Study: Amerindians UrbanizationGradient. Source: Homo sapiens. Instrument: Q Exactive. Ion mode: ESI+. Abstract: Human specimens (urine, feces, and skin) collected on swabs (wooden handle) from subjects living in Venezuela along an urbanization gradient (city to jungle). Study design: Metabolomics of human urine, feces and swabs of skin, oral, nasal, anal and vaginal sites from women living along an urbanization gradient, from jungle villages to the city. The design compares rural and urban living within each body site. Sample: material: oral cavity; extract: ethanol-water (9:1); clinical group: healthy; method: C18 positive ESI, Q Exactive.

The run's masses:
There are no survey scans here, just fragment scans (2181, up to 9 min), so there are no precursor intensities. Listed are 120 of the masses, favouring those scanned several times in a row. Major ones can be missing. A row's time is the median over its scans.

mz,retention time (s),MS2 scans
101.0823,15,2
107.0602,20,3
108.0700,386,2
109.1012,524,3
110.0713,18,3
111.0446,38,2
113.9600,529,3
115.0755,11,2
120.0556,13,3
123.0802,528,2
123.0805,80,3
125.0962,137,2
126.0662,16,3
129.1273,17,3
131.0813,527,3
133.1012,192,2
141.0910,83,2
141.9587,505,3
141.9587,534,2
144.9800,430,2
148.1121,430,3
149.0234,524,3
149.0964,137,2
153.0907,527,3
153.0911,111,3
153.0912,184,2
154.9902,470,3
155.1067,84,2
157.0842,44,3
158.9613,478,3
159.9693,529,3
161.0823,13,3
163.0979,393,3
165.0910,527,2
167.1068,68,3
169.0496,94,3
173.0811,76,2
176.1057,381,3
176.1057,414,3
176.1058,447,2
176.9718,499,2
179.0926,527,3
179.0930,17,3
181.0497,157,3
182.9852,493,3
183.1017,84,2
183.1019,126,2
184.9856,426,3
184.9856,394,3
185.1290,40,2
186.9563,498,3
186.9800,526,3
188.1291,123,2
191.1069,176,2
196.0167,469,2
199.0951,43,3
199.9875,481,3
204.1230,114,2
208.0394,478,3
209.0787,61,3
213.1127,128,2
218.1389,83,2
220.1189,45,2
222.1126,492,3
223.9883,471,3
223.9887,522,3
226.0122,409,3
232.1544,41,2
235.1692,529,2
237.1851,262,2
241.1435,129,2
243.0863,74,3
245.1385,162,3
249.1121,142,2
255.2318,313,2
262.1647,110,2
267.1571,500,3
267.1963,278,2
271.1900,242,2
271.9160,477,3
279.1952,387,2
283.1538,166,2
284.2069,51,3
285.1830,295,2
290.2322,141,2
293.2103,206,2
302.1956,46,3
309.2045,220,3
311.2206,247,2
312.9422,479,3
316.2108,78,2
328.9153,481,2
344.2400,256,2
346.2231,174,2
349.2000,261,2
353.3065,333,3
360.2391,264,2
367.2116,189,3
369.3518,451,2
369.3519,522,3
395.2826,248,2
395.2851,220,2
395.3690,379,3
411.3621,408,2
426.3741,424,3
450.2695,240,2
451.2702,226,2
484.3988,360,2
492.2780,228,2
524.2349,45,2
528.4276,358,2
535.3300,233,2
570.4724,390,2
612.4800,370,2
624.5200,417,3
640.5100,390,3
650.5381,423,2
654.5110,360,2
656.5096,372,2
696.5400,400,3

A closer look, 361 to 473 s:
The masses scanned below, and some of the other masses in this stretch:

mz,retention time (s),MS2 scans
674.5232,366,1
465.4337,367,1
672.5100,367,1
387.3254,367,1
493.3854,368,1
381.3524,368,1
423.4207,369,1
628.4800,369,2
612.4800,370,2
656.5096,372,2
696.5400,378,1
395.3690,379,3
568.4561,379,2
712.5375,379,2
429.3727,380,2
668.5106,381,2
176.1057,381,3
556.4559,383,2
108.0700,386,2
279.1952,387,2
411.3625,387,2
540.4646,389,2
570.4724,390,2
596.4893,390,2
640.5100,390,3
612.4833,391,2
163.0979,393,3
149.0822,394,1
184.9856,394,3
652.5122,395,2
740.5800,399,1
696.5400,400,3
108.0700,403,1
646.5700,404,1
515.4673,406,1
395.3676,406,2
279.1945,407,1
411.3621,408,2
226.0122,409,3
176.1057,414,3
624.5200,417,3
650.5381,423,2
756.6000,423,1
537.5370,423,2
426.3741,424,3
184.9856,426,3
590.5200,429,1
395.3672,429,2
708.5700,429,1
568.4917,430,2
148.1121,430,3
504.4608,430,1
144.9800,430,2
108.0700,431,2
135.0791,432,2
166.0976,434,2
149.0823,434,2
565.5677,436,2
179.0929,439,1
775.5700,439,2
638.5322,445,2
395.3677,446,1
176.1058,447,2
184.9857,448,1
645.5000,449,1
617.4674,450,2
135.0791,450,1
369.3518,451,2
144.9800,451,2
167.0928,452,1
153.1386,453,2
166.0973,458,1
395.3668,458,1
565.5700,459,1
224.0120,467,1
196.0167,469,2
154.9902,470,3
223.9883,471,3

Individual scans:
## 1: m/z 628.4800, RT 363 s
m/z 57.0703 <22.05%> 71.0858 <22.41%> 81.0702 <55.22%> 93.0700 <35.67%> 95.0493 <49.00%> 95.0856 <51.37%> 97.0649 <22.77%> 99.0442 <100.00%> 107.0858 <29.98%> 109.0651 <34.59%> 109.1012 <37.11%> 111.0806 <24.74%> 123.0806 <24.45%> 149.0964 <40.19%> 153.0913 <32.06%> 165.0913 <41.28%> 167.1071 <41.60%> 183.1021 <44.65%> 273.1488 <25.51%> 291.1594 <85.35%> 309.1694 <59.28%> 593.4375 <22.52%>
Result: Ion formula probably C35H66NO8+. Confidence 0.64.
Annotated peaks:
57.0703: C4H9+
71.0858: C5H11+
81.0702: C6H9+
93.0700: C7H9+
95.0493: C6H7O+
95.0856: C7H11+
97.0649: C6H9O+
99.0442: C5H7O2+
107.0858: C8H11+
109.0651: C7H9O+
109.1012: C8H13+
111.0806: C7H11O+
149.0964: C10H13O+
153.0913: C9H13O2+
165.0913: C10H13O2+
167.1071: C10H15O2+
183.1021: C10H15O3+
273.1488: C17H21O3+
291.1594: C17H23O4+
309.1694: C17H25O5+

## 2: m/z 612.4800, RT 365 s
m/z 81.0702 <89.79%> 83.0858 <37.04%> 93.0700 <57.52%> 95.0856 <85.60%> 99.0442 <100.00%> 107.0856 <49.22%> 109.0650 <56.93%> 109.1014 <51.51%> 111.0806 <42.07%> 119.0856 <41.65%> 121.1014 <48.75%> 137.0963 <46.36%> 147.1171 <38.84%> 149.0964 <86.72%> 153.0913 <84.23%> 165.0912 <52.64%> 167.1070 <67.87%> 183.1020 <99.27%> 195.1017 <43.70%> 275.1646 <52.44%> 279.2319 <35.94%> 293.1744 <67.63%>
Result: Ion formula probably C35H66NO7+. Confidence 0.56.
Annotated peaks:
81.0702: C6H9+
83.0858: C6H11+
93.0700: C7H9+
95.0856: C7H11+
99.0442: C5H7O2+
107.0856: C8H11+
109.0650: C7H9O+
109.1014: C8H13+
111.0806: C7H11O+
119.0856: C9H11+
137.0963: C9H13O+
147.1171: C11H15+
149.0964: C10H13O+
153.0913: C9H13O2+
165.0912: C10H13O2+
167.1070: C10H15O2+
183.1020: C10H15O3+
195.1017: C11H15O3+
275.1646: C17H23O3+
279.2319: C18H31O2+
293.1744: C17H25O4+

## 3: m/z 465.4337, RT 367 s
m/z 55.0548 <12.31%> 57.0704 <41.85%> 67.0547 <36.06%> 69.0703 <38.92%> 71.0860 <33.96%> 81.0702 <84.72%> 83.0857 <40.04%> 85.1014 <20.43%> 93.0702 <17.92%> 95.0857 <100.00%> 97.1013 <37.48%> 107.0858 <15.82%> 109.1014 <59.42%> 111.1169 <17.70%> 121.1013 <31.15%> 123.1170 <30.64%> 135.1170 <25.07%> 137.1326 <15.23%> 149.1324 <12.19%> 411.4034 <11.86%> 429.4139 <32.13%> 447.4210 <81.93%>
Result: Ion formula probably C30H57O3+. This scan alone may not settle the call. Confidence 0.79.
Annotated peaks:
55.0548: C4H7+
57.0704: C4H9+
67.0547: C5H7+
69.0703: C5H9+
71.0860: C5H11+
81.0702: C6H9+
83.0857: C6H11+
85.1014: C6H13+
93.0702: C7H9+
95.0857: C7H11+
97.1013: C7H13+
107.0858: C8H11+
109.1014: C8H13+
111.1169: C8H15+
123.1170: C9H15+
135.1170: C10H15+
137.1326: C10H17+
149.1324: C11H17+
447.4210: C30H55O2+ loss of H2O

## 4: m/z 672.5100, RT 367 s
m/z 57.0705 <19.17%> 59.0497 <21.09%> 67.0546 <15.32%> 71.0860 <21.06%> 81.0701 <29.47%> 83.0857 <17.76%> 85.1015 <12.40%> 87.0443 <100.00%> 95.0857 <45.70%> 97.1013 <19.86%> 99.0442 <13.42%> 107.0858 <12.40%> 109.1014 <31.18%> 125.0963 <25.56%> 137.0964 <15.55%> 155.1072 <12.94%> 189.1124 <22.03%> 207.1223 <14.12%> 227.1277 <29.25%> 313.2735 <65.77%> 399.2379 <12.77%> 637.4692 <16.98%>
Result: Fragments with one fitting formula: 109.1014 C8H13+, 107.0858 C8H11+, 97.1013 C7H13+, 95.0857 C7H11+, 87.0443 C4H7O2+, 85.1015 C6H13+, 83.0857 C6H11+, 81.0701 C6H9+, 71.0860 C5H11+, 67.0546 C5H7+, 59.0497 C3H7O+, 57.0705 C4H9+. No confident formula. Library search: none.

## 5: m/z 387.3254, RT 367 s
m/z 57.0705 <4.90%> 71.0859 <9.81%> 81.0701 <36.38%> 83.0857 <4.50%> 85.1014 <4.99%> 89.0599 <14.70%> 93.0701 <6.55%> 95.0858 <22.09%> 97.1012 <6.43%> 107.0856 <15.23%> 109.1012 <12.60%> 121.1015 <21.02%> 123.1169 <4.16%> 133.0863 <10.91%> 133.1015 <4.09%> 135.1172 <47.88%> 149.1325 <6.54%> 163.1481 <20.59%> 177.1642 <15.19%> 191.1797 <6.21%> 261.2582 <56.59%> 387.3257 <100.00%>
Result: Ion formula probably C26H43O2+. Confidence 0.62.
Annotated peaks:
57.0705: C4H9+
71.0859: C5H11+
81.0701: C6H9+
83.0857: C6H11+
85.1014: C6H13+
93.0701: C7H9+
95.0858: C7H11+
97.1012: C7H13+
107.0856: C8H11+
109.1012: C8H13+
123.1169: C9H15+
135.1172: C10H15+
149.1325: C11H17+
163.1481: C12H19+
177.1642: C13H21+
191.1797: C14H23+
261.2582: C19H33+
387.3257: C26H43O2+ precursor

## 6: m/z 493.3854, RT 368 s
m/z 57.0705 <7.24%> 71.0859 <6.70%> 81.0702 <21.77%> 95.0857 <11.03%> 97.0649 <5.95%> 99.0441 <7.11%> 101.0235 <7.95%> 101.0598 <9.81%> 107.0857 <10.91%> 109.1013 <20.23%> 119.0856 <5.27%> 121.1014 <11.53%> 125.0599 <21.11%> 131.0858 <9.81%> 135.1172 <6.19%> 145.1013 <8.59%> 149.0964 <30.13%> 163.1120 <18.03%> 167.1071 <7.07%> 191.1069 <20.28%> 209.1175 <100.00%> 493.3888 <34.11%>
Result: Fragments with one fitting formula: 145.1013 C11H13+, 135.1172 C10H15+, 131.0858 C10H11+, 119.0856 C9H11+, 109.1013 C8H13+, 107.0857 C8H11+, 101.0235 C4H5O3+, 95.0857 C7H11+, 81.0702 C6H9+, 71.0859 C5H11+, 57.0705 C4H9+. Tentative formulas, best first: C30H53O5+, score 0.23. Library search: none.

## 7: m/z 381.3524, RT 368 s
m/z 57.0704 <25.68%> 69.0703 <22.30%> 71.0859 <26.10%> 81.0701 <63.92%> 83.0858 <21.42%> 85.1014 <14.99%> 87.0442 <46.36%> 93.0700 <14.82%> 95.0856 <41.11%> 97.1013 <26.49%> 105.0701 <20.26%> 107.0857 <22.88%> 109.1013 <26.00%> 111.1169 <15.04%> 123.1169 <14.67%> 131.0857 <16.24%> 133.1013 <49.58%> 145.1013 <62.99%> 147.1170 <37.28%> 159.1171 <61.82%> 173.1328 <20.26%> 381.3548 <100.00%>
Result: C28H45+; most likely C28H48O2 as [M+H-2H2O]+. No structure assigned. Confidence 0.83. Class: Steroids and steroid derivatives.
Annotated peaks:
57.0704: C4H9+
69.0703: C5H9+
71.0859: C5H11+
81.0701: C6H9+
83.0858: C6H11+
85.1014: C6H13+
93.0700: C7H9+
95.0856: C7H11+
97.1013: C7H13+
105.0701: C8H9+
107.0857: C8H11+
109.1013: C8H13+
111.1169: C8H15+
123.1169: C9H15+
131.0857: C10H11+
145.1013: C11H13+
147.1170: C11H15+
159.1171: C12H15+
173.1328: C13H17+
381.3548: C28H45+ precursor

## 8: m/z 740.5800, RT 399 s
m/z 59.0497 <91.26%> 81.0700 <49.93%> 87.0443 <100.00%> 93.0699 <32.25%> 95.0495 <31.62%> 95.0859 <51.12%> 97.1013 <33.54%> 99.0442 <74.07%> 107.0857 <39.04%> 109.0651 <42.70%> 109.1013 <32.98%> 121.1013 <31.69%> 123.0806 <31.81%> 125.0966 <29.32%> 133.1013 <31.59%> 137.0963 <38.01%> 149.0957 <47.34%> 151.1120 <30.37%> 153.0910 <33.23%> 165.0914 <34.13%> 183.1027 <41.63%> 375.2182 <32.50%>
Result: Fragments with one fitting formula: 109.1013 C8H13+, 107.0857 C8H11+, 97.1013 C7H13+, 95.0859 C7H11+, 93.0699 C7H9+, 87.0443 C4H7O2+, 81.0700 C6H9+, 59.0497 C3H7O+. Tentative formulas, best first: C39H83NO9P+, score 0.23; C46H78NO6+, score 0.22. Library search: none.

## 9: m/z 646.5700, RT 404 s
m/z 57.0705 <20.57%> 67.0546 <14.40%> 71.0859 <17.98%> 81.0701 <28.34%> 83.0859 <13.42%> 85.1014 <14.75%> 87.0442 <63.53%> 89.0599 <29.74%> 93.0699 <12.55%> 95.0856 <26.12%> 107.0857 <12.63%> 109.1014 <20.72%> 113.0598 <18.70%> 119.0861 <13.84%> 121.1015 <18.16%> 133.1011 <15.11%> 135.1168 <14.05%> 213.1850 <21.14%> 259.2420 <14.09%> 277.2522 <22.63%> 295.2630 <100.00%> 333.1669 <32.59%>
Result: Fragments with one fitting formula: 135.1168 C10H15+, 119.0861 C9H11+, 109.1014 C8H13+, 107.0857 C8H11+, 95.0856 C7H11+, 93.0699 C7H9+, 89.0599 C4H9O2+, 87.0442 C4H7O2+, 85.1014 C6H13+, 83.0859 C6H11+, 81.0701 C6H9+, 71.0859 C5H11+, 67.0546 C5H7+, 57.0705 C4H9+. No confident formula. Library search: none.

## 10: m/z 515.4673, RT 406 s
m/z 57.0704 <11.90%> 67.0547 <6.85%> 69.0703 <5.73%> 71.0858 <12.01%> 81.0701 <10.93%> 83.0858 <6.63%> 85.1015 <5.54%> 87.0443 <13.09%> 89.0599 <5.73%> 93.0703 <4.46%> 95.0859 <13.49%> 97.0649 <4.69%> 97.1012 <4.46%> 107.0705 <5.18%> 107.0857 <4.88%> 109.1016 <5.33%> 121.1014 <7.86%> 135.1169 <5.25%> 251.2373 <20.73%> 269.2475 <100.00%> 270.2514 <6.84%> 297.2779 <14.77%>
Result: Ion formula probably C31H63O5+. Confidence 0.69.
Annotated peaks:
57.0704: C4H9+
67.0547: C5H7+
69.0703: C5H9+
71.0858: C5H11+
81.0701: C6H9+
83.0858: C6H11+
85.1015: C6H13+
87.0443: C4H7O2+
93.0703: C7H9+
95.0859: C7H11+
97.0649: C6H9O+
97.1012: C7H13+
107.0705: C4H11O3+
107.0857: C8H11+
109.1016: C8H13+
135.1169: C10H15+
251.2373: C17H31O+
269.2475: C17H33O2+
297.2779: C19H37O2+
Possible structures for C31H62O5 [M+H]+ (probability):
CC(O)CCCCCCCCCCCCCCCCCCCCCC(C)OC1OC(C)C(O)CC1O (in silico) 7%
2-[2,2,3,3-tetrakis(2-hydroxyethyl)cyclohenicosyl]ethanol, OCCC1CCCCCCCCCCCCCCCCCCC(CCO)(CCO)C1(CCO)CCO 4%
[3-hydroxy-2,2-bis(hydroxymethyl)propyl] hexacosanoate, CCCCCCCCCCCCCCCCCCCCCCCCCC(=O)OCC(CO)(CO)CO 3%
not listed 86%

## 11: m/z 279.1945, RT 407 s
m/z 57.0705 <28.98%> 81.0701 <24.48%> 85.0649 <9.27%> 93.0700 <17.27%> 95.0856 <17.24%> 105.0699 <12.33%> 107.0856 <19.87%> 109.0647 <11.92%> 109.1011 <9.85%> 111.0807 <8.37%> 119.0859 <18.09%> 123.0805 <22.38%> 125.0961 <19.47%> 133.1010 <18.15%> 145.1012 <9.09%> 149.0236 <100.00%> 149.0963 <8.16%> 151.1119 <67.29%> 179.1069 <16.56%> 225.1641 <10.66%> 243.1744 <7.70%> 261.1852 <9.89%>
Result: The ion is C17H27O3+. Confidence 1.00.
Annotated peaks:
57.0705: C4H9+
81.0701: C6H9+
85.0649: C5H9O+
93.0700: C7H9+
95.0856: C7H11+
105.0699: C8H9+
107.0856: C8H11+
109.0647: C7H9O+
109.1011: C8H13+
111.0807: C7H11O+
119.0859: C9H11+
145.1012: C11H13+
149.0963: C10H13O+
151.1119: C10H15O+
179.1069: C11H15O2+
225.1641: C17H21+ loss of 3 H2O
243.1744: C17H23O+ loss of 2 H2O
261.1852: C17H25O2+ loss of H2O

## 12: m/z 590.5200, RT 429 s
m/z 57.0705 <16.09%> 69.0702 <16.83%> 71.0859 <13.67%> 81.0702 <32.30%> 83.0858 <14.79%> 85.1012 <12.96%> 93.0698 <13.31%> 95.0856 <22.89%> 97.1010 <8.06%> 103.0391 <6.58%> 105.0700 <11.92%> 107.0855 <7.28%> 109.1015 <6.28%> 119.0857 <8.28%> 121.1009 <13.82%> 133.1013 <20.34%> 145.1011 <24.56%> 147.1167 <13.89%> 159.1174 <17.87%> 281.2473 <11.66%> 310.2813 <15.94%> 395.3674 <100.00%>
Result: Ion formula probably C36H70NaO4+. The selected precursor is its M+1 isotope peak. Confidence 0.58.

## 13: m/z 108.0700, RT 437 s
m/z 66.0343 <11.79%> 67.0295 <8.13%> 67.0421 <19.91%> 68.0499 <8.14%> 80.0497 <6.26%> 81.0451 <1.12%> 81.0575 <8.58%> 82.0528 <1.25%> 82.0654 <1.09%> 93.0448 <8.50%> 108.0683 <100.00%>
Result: Fragments with one fitting formula: 93.0448 C5H5N2+, 81.0451 C4H5N2+, 80.0497 C5H6N+, 68.0499 C4H6N+, 67.0295 C3H3N2+, 66.0343 C4H4N+. No confident formula. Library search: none.

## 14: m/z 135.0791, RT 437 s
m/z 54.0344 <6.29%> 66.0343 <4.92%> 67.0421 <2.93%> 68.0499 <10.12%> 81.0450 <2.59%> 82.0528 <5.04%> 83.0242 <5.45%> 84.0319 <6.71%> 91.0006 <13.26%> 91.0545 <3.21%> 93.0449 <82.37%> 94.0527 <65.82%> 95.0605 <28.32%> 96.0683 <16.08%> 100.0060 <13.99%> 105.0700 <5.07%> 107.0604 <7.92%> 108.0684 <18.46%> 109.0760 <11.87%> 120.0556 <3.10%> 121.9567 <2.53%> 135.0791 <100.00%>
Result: Neutral losses: HCN to 108.0684. Fragments with one fitting formula: 107.0604 C6H7N2+, 105.0700 C8H9+, 95.0605 C5H7N2+, 93.0449 C5H5N2+, 68.0499 C4H6N+, 66.0343 C4H4N+. No confident formula. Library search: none.

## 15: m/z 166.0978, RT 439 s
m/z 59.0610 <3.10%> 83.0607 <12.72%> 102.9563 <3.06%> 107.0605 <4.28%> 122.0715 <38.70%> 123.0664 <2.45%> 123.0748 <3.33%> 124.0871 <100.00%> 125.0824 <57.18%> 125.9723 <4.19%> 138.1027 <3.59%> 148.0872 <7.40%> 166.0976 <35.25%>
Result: C8H12N3O+; most likely C8H11N3O as [M+H]+. No structure assigned. Confidence 0.88.
Annotated peaks:
83.0607: C4H7N2+ loss of C4H5NO
107.0605: C6H7N2+ loss of C2H5NO
122.0715: C6H8N3+ loss of C2H4O
124.0871: C6H10N3+ loss of C2H2O
148.0872: C8H10N3+ loss of H2O
166.0976: C8H12N3O+ precursor
Possible structures for C8H11N3O [M+H]+ (probability):
N-[(2-methylpyrimidin-4-yl)methyl]acetamide, CC(=O)NCc1ccnc(C)n1 5%
CC(=O)Cc1cnc(C)nc1N (in silico) 5%
Cc1ncc(CCC=O)c(N)n1 (in silico) 3%
not listed 87%

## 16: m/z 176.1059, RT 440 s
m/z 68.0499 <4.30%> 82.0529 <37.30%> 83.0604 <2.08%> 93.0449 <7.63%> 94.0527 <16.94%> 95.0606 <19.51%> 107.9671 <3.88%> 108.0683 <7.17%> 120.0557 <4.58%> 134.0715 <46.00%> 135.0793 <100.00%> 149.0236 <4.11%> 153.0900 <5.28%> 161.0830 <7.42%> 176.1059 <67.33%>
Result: No confident formula. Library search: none.

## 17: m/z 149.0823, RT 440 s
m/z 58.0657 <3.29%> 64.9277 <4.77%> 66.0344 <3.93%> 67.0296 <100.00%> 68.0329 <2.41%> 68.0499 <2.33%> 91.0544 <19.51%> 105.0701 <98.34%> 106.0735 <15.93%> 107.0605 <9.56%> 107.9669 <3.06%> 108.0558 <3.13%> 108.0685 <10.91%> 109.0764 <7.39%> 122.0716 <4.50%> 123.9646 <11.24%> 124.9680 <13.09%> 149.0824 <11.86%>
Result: The ion is C7H9N4+.

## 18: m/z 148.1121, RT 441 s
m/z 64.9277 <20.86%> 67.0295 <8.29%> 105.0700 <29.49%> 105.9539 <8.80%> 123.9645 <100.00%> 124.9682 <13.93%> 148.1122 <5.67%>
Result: Ion formula probably C10H14N+. This scan alone may not settle the call. Some main peaks are unassigned, so the spectrum may be mixed.

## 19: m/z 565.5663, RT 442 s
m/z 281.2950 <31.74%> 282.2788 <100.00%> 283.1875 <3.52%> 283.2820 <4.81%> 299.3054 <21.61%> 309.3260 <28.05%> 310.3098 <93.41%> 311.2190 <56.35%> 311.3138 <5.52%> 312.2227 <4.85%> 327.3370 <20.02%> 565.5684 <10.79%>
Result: Likely N-[2-(hexadecanoylamino)ethyl]octadecanamide, CCCCCCCCCCCCCCCCCC(=O)NCCNC(=O)CCCCCCCCCCCCCCC or a close isomer (C36H72N2O2, [M+H]+). Confidence 0.72.
Annotated peaks:
281.2950: C18H37N2+
282.2788: C18H36NO+
299.3054: C18H39N2O+
309.3260: C20H41N2+
310.3098: C20H40NO+
327.3370: C20H43N2O+
565.5684: C36H73N2O2+ precursor

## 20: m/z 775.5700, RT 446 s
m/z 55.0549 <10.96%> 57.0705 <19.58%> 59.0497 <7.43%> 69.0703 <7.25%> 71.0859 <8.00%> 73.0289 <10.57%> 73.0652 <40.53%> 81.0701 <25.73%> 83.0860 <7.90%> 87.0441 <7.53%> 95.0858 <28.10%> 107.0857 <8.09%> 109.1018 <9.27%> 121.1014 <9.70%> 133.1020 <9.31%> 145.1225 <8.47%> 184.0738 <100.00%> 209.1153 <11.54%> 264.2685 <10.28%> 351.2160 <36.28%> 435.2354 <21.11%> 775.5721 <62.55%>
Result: Ion formula probably C45H80N2O6P+. This scan alone may not settle the call. Confidence 0.52.
Annotated peaks:
55.0549: C4H7+
57.0705: C4H9+
59.0497: C3H7O+
69.0703: C5H9+
71.0859: C5H11+
73.0289: C3H5O2+
73.0652: C4H9O+
81.0701: C6H9+
83.0860: C6H11+
87.0441: C4H7O2+
95.0858: C7H11+
107.0857: C8H11+
109.1018: C8H13+
145.1225: C8H17O2+
184.0738: C5H15NO4P+
264.2685: C18H34N+
775.5721: C45H80N2O6P+ precursor

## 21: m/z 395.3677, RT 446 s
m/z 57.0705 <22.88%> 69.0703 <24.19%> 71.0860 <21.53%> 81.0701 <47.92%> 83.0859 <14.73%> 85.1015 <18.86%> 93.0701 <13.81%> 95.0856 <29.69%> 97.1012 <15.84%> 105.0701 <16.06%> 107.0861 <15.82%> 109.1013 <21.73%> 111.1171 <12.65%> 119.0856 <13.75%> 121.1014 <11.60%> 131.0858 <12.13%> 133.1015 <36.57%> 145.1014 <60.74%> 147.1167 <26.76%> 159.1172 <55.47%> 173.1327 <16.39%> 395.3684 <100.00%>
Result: C29H47+; most likely C29H50O2 as [M+H-2H2O]+. No structure assigned. Confidence 0.86. Class: Steroids and steroid derivatives.
Annotated peaks:
57.0705: C4H9+
69.0703: C5H9+
71.0860: C5H11+
81.0701: C6H9+
83.0859: C6H11+
85.1015: C6H13+
93.0701: C7H9+
95.0856: C7H11+
97.1012: C7H13+
105.0701: C8H9+
107.0861: C8H11+
109.1013: C8H13+
111.1171: C8H15+
119.0856: C9H11+
131.0858: C10H11+
145.1014: C11H13+
147.1167: C11H15+
159.1172: C12H15+
173.1327: C13H17+
395.3684: C29H47+ precursor

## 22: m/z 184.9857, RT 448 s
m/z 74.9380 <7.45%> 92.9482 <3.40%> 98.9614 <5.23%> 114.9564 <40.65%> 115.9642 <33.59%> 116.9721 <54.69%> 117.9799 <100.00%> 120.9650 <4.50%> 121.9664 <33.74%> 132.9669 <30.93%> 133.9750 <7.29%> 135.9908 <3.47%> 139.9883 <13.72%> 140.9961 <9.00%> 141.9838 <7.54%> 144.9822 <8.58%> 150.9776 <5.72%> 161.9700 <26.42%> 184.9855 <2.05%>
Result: Reads as inorganic or metal-containing ion. Confidence 0.80.

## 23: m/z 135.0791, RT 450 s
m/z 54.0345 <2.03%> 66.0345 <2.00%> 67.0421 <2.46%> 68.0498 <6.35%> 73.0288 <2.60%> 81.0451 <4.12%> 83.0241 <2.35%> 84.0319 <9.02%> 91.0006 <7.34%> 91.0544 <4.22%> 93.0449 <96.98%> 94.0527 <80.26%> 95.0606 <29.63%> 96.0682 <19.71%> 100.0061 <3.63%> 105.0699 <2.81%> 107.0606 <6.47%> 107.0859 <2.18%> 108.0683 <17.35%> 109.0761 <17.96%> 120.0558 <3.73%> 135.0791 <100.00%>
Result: Neutral losses: HCN to 108.0683. Fragments with one fitting formula: 107.0606 C6H7N2+, 95.0606 C5H7N2+, 93.0449 C5H5N2+, 68.0498 C4H6N+. No confident formula. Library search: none.

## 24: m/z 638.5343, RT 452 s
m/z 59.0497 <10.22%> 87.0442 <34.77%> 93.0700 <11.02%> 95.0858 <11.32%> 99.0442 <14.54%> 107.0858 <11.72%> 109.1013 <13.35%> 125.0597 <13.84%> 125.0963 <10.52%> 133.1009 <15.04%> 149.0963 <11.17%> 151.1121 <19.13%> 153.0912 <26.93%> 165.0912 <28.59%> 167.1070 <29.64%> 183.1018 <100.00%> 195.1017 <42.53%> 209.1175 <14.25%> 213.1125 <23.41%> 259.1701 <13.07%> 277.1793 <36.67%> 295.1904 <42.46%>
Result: Tentative formulas, best first: C38H72NO6+, score 0.66. If right, neutral C38H68O6, [M+NH4]+. If C38H72NO6+: assigned product ions: 295.1904 C17H27O4+, 277.1793 C17H25O3+, 259.1701 C17H23O2+, 213.1125 C11H17O4+, 209.1175 C12H17O3+, 195.1017 C11H15O3+, 183.1018 C10H15O3+, 167.1070 C10H15O2+, 165.0912 C10H13O2+, 153.0912 C9H13O2+, 151.1121 C10H15O+, 149.0963 C10H13O+, 125.0597 C7H9O2+, 109.1013 C8H13+, 107.0858 C8H11+, 99.0442 C5H7O2+, 95.0858 C7H11+, 93.0700 C7H9+, 87.0442 C4H7O2+, 59.0497 C3H7O+. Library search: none.

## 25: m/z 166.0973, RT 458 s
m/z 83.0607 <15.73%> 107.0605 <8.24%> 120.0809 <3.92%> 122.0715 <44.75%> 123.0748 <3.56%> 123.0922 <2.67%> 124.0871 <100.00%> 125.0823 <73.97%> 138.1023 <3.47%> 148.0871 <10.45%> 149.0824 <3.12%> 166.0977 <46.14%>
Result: C8H12N3O+; most likely C8H11N3O as [M+H]+. No structure assigned. Confidence 0.88.
Annotated peaks:
83.0607: C4H7N2+ loss of C4H5NO
107.0605: C6H7N2+ loss of C2H5NO
122.0715: C6H8N3+ loss of C2H4O
124.0871: C6H10N3+ loss of C2H2O
148.0871: C8H10N3+ loss of H2O
166.0977: C8H12N3O+ precursor
Possible structures for C8H11N3O [M+H]+ (probability):
N-[(2-methylpyrimidin-4-yl)methyl]acetamide, CC(=O)NCc1ccnc(C)n1 5%
CC(=O)Cc1cnc(C)nc1N (in silico) 5%
Cc1ncc(CCC=O)c(N)n1 (in silico) 3%
not listed 87%

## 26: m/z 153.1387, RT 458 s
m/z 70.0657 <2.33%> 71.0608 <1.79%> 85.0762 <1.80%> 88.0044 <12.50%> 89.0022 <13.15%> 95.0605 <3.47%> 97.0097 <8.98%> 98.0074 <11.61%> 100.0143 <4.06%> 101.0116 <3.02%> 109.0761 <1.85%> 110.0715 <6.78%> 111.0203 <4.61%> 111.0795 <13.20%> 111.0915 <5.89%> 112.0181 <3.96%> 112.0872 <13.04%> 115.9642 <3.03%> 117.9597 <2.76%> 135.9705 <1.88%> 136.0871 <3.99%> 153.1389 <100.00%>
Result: The ion is C9H17N2+. This scan alone may not settle the call.

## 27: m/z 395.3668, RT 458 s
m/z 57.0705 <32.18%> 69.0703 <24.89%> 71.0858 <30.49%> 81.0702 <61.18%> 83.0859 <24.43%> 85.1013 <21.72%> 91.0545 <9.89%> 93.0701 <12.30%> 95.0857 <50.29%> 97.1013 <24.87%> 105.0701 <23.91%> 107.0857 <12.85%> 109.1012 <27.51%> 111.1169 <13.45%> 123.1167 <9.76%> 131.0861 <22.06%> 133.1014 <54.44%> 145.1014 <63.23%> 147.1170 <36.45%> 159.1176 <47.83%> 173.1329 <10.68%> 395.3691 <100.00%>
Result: C29H47+; most likely C29H50O2 as [M+H-2H2O]+. No structure assigned. Confidence 0.85. Class: Steroids and steroid derivatives.
Annotated peaks:
57.0705: C4H9+
69.0703: C5H9+
71.0858: C5H11+
81.0702: C6H9+
83.0859: C6H11+
85.1013: C6H13+
91.0545: C7H7+
93.0701: C7H9+
95.0857: C7H11+
97.1013: C7H13+
105.0701: C8H9+
107.0857: C8H11+
109.1012: C8H13+
111.1169: C8H15+
123.1167: C9H15+
131.0861: C10H11+
145.1014: C11H13+
147.1170: C11H15+
159.1176: C12H15+
173.1329: C13H17+
395.3691: C29H47+ precursor

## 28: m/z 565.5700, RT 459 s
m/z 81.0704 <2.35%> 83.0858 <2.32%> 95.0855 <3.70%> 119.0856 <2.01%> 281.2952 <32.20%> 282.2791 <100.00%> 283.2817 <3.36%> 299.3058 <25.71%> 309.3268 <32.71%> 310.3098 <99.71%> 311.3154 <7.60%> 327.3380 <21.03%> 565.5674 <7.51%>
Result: Likely N-[2-(hexadecanoylamino)ethyl]octadecanamide, CCCCCCCCCCCCCCCCCC(=O)NCCNC(=O)CCCCCCCCCCCCCCC or a close isomer (C36H72N2O2, [M+H]+). Confidence 0.73. Class: Fatty Acyls.
Annotated peaks:
281.2952: C18H37N2+
282.2791: C18H36NO+
299.3058: C18H39N2O+
309.3268: C20H41N2+
310.3098: C20H40NO+
327.3380: C20H43N2O+
565.5674: C36H73N2O2+ precursor

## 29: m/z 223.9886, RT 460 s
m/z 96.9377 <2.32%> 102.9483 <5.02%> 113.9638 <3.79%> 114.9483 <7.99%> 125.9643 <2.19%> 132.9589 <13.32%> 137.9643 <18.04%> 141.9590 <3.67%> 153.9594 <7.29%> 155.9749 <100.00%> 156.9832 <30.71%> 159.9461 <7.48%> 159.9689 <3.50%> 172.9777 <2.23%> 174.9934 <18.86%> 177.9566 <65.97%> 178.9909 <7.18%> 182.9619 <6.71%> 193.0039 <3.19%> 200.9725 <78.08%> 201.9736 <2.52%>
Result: Reads as inorganic or metal-containing ion. Confidence 0.80.

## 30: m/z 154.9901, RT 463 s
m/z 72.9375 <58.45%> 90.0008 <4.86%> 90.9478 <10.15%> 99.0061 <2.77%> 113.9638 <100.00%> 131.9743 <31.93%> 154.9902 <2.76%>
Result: Reads as inorganic or metal-containing ion. Confidence 0.80.

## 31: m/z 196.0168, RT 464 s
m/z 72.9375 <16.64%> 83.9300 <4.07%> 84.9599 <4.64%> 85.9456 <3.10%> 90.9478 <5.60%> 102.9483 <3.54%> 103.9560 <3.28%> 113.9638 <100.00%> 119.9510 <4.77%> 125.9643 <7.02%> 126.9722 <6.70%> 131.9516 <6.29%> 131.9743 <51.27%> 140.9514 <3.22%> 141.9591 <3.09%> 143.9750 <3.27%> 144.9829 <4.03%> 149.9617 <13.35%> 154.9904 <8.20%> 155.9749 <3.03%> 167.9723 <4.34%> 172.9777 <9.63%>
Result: Reads as inorganic or metal-containing ion. Confidence 0.80.

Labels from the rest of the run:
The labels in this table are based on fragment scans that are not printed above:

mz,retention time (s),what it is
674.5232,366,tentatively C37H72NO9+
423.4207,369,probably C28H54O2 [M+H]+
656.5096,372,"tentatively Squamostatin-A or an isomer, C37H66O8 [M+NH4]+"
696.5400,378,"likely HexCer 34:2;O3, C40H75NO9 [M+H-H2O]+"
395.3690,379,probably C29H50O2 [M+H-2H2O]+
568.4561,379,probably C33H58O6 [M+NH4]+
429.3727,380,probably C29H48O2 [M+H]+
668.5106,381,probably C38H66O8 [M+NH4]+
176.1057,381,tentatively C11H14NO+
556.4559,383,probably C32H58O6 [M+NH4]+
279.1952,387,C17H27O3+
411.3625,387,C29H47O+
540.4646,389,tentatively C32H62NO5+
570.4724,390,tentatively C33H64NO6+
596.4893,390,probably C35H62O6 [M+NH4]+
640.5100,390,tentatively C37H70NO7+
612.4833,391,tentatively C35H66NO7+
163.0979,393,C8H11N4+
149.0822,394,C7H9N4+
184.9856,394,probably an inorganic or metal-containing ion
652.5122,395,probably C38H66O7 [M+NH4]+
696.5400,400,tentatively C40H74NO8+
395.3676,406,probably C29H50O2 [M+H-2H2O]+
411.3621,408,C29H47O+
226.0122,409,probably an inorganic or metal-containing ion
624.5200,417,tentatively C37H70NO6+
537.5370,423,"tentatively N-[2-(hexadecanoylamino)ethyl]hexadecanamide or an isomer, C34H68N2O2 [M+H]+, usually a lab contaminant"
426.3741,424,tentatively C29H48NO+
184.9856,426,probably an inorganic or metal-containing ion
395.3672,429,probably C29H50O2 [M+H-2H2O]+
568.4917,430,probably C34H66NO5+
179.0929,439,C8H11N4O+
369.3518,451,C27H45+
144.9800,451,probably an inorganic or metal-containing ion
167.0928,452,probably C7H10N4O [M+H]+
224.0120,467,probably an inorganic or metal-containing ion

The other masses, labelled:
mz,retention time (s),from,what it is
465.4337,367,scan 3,tentatively C30H57O3+
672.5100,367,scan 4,unknown
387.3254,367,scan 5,tentatively C26H43O2+
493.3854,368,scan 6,unknown
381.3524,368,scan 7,probably C28H48O2 [M+H-2H2O]+
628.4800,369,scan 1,tentatively C35H66NO8+
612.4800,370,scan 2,tentatively C35H66NO7+
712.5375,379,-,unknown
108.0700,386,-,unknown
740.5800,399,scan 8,unknown
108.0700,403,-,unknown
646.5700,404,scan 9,unknown
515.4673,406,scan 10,tentatively C31H63O5+
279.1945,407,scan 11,C17H27O3+
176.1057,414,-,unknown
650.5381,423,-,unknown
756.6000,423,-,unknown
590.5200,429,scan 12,perhaps an isotope peak of C36H70NaO4+
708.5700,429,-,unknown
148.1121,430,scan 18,tentatively C10H14N+ (the spectrum may be mixed)
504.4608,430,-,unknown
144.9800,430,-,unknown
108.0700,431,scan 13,unknown
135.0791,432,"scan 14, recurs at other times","unknown (perhaps background, or a peak's tail)"
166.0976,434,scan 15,probably C8H11N3O [M+H]+
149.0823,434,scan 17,probably C7H9N4+
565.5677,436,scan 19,"likely N-[2-(hexadecanoylamino)ethyl]octadecanamide or an isomer, C36H72N2O2 [M+H]+, usually a lab contaminant"
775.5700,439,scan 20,tentatively C45H80N2O6P+
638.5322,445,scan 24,unknown
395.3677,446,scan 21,probably C29H50O2 [M+H-2H2O]+
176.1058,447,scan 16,unknown
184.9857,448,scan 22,probably an inorganic or metal-containing ion
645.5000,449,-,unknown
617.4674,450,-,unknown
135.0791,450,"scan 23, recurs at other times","unknown (perhaps background, or a peak's tail)"
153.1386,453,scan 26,probably C9H17N2+
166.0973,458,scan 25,probably C8H11N3O [M+H]+
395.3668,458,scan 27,probably C29H50O2 [M+H-2H2O]+
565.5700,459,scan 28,"likely N-[2-(hexadecanoylamino)ethyl]octadecanamide or an isomer, C36H72N2O2 [M+H]+, usually a lab contaminant"
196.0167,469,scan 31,probably an inorganic or metal-containing ion
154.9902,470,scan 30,probably an inorganic or metal-containing ion
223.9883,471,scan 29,probably an inorganic or metal-containing ion